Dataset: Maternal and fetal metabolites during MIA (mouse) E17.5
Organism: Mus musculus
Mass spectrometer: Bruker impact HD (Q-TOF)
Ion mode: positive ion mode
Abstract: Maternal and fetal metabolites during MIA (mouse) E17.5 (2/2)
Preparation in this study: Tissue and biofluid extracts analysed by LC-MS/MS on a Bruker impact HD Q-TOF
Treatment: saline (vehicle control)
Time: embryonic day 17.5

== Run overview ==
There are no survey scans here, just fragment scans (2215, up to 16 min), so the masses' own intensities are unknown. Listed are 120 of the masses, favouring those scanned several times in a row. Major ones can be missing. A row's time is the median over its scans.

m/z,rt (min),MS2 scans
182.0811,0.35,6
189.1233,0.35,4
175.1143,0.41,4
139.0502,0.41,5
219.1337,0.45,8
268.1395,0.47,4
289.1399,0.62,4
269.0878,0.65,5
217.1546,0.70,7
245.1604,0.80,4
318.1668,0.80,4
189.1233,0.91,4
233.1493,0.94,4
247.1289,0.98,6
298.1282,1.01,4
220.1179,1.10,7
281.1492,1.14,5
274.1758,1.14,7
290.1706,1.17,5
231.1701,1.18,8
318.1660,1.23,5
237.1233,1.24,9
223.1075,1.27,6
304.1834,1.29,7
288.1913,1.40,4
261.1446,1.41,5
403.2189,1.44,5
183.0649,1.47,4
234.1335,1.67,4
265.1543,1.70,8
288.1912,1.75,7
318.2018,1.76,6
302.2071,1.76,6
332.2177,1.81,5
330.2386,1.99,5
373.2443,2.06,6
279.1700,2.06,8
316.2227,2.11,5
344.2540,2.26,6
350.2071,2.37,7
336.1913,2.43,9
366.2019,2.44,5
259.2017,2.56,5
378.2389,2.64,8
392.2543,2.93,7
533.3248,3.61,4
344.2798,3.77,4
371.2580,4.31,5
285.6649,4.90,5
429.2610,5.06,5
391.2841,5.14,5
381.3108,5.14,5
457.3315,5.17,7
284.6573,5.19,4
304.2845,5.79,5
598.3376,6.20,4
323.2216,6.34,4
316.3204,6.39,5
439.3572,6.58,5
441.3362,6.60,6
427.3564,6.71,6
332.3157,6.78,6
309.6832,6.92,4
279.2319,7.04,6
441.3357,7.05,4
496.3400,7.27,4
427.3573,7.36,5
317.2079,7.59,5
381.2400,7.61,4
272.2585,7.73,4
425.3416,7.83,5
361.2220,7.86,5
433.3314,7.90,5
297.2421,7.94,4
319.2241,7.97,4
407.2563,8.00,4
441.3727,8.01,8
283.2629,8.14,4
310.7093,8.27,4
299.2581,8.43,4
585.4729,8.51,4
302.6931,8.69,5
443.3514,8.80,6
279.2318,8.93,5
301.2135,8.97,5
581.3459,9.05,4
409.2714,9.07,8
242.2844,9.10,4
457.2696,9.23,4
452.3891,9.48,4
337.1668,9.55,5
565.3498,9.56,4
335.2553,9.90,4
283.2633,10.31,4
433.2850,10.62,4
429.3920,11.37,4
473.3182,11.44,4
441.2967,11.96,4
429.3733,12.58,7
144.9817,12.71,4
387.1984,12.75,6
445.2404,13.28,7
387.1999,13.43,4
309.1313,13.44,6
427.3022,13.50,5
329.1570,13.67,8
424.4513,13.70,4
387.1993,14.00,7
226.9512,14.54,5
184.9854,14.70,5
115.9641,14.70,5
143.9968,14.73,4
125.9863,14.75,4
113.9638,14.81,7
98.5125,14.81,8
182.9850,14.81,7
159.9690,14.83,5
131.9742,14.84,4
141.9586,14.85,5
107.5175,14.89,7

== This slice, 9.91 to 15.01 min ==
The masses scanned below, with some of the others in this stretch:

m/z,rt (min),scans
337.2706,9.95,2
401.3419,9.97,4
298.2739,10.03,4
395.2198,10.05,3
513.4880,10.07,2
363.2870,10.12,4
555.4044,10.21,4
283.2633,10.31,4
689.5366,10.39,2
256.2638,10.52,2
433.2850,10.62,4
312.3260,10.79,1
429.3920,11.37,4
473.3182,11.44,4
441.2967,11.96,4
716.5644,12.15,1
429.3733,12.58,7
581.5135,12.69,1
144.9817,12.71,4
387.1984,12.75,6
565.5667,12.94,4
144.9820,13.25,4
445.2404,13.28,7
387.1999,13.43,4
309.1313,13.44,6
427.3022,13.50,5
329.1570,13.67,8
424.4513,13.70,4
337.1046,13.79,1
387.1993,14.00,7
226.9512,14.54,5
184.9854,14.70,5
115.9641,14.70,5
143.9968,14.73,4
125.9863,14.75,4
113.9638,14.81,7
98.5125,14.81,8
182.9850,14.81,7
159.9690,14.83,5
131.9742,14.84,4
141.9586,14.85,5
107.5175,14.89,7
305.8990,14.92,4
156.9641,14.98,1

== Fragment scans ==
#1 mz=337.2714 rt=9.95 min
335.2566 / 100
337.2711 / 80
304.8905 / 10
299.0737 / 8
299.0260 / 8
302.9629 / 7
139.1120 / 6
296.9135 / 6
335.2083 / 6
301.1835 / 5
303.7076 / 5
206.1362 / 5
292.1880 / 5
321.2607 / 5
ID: Ion formula probably C19H38NaO3+. This ion alone may not settle the call.

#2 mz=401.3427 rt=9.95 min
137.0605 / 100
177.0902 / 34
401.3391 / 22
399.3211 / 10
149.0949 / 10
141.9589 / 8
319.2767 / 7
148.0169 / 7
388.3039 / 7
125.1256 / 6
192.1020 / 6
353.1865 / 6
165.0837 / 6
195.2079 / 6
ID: Ion formula probably C27H45O2+. This scan alone may not settle the call. (p = 0.86).
Assigned peaks: 401.3391 C27H45O2+ precursor; 177.0902 C11H13O2+; 137.0605 C8H9O2+
Chance of each structure for C27H44O2 [M+H]+: CC(=CCCC(C)CCCC1(C)CCc2cc(O)cc(C)c2O1)CCCC(C)C: 0.16; CC(=CCCC1(C)CCc2cc(O)cc(C)c2O1)CCCC(C)CCCC(C)C: 0.13; CC(C)=CCCC(C)CCCC(C)CCCC1(C)CCc2cc(O)cc(C)c2O1: 0.10; Cc1cc(O)cc2c1OC(C)(C=CCC(C)CCCC(C)CCCC(C)C)CC2: 0.05; other: 0.56

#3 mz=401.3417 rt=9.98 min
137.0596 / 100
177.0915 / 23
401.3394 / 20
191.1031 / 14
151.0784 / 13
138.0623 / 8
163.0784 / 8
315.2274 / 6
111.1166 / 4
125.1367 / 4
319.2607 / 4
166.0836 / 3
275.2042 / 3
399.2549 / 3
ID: Ion formula probably C27H45O2+. This scan alone may not settle the call. (p = 0.82).
Assigned peaks: 401.3394 C27H45O2+ precursor; 177.0915 C11H13O2+; 137.0596 C8H9O2+
Chance of each structure for C27H44O2 [M+H]+: CC(C)=CCCC(C)CCCC(C)CCCC1(C)CCc2cc(O)cc(C)c2O1: 0.13; CC(=CCCC(C)CCCC1(C)CCc2cc(O)cc(C)c2O1)CCCC(C)C: 0.12; CC(=CCCC1(C)CCc2cc(O)cc(C)c2O1)CCCC(C)CCCC(C)C: 0.11; other: 0.64

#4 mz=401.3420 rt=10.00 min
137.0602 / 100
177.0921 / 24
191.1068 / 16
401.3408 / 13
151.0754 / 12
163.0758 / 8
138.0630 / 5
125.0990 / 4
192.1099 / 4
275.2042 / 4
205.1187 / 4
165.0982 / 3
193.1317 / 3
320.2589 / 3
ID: Ion formula probably C27H45O2+. This scan alone may not settle the call. (p = 0.89).
Assigned peaks: 401.3408 C27H45O2+ precursor; 191.1068 C12H15O2+; 163.0758 C10H11O2+; 151.0754 C9H11O2+; 137.0602 C8H9O2+
Chance of each structure for C27H44O2 [M+H]+: CC(=CCCC(C)CCCC1(C)CCc2cc(O)cc(C)c2O1)CCCC(C)C: 0.16; CC(=CCCC1(C)CCc2cc(O)cc(C)c2O1)CCCC(C)CCCC(C)C: 0.13; CC(C)=CCCC(C)CCCC(C)CCCC1(C)CCc2cc(O)cc(C)c2O1: 0.10; Cc1cc(O)cc2c1OC(C)(C=CCC(C)CCCC(C)CCCC(C)C)CC2: 0.05; other: 0.56

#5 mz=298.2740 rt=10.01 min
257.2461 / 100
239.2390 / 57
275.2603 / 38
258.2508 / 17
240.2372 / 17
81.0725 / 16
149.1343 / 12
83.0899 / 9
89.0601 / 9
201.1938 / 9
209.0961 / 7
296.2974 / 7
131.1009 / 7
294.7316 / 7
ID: Composition C18H36NO2+; not identified further. This scan alone may not settle the call.

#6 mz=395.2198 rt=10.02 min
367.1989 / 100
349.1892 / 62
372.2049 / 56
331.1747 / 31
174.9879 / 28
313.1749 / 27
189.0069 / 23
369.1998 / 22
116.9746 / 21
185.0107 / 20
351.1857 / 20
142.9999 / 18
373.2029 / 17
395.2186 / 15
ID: Unknown.

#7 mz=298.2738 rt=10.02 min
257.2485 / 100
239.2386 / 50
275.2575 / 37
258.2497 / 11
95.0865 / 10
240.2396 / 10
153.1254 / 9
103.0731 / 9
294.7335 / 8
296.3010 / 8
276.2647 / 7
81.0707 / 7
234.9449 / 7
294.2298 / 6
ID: Composition C18H36NO2+; not identified further. This scan alone may not settle the call. (p = 0.92).
Assigned peaks: 257.2485 C16H33O2+; 81.0707 C6H9+

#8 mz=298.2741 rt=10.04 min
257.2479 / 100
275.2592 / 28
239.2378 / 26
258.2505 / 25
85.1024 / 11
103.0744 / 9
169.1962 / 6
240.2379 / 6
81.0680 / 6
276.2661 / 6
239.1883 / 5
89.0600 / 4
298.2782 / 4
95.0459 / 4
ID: Composition C18H36NO2+; not identified further. This scan alone may not settle the call. (p = 0.92).
Assigned peaks: 257.2479 C16H33O2+; 239.2378 C16H31O+; 103.0744 C5H11O2+

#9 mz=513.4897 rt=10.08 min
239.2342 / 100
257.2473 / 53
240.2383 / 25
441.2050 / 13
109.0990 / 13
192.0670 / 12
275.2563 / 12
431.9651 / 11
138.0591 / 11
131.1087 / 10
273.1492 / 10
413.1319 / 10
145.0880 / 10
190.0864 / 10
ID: The ion at 257.2473 would be the monomer if this is a proton-bound dimer.

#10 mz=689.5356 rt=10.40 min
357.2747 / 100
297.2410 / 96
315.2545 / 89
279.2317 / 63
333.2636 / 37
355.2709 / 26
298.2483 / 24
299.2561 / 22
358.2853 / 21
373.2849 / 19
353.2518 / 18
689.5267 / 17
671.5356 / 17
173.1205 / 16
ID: Not annotated.

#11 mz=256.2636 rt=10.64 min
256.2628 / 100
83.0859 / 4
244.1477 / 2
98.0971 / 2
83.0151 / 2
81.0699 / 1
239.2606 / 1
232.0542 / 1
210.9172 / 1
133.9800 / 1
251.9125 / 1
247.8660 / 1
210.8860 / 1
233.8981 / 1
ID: Ion formula probably C16H34NO+.

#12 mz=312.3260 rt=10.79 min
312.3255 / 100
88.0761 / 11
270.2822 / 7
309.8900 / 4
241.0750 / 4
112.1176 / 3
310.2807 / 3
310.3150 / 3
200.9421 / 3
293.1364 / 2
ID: Composition C20H42NO+; not identified further.

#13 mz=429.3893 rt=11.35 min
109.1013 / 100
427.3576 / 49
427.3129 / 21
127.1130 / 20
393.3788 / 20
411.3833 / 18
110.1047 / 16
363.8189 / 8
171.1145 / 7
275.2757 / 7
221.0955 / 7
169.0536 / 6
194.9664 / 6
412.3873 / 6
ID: Small ions: 109.1013 C8H13+.

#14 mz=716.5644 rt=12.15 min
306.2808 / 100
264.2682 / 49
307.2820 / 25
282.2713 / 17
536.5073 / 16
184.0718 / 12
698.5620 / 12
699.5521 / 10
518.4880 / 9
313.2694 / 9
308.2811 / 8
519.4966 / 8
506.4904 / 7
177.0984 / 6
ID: Composition C40H78NO9+; not identified further. This scan alone may not settle the call.

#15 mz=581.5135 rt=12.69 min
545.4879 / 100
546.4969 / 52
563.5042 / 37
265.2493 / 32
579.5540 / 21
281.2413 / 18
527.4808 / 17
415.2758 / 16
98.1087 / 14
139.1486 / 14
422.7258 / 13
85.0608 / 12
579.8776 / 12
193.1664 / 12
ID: Ion formula probably C36H69O5+.

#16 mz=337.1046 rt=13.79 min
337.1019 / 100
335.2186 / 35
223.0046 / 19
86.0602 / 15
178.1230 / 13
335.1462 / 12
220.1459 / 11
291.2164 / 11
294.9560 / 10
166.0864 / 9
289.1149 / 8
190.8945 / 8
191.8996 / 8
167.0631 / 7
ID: Small ions: 166.0864 C9H12NO2+, 86.0602 C4H8NO+.

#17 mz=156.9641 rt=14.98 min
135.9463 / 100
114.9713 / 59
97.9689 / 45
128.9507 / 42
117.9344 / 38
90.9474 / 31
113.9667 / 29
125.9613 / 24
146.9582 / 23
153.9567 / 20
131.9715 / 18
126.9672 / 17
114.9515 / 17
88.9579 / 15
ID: Reads as inorganic or metal-containing ion. (p = 0.65)

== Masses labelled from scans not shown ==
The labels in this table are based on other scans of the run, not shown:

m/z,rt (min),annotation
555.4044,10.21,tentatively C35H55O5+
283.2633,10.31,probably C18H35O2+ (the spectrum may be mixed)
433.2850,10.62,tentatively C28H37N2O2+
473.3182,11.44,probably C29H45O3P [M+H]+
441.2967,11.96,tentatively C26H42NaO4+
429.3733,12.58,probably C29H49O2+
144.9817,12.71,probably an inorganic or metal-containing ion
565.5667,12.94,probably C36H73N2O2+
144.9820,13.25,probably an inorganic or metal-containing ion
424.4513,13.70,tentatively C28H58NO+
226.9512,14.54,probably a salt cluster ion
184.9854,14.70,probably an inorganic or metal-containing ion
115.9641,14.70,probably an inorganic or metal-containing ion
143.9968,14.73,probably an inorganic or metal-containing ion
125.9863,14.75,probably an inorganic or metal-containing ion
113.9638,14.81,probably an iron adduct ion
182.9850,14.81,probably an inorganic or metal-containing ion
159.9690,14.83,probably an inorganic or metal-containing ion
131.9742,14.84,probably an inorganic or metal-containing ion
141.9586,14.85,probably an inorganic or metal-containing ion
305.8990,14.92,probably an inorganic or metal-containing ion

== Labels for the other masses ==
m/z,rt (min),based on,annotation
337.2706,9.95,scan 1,tentatively C19H38NaO3+
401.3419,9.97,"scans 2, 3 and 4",tentatively C27H45O2+
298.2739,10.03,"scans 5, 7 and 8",probably C18H36NO2+
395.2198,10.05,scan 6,not assigned
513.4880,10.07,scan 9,not assigned
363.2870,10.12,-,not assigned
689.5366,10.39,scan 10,not assigned
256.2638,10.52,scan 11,tentatively C16H34NO+
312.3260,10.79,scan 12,probably C20H42NO+
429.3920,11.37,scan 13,not assigned
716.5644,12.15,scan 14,probably C40H78NO9+
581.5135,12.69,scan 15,tentatively C36H69O5+
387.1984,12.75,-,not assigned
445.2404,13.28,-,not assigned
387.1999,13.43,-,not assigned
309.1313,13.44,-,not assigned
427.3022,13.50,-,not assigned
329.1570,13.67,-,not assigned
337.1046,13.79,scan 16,not assigned
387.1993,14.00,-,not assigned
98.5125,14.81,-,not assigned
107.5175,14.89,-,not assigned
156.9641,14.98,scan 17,probably an inorganic or metal-containing ion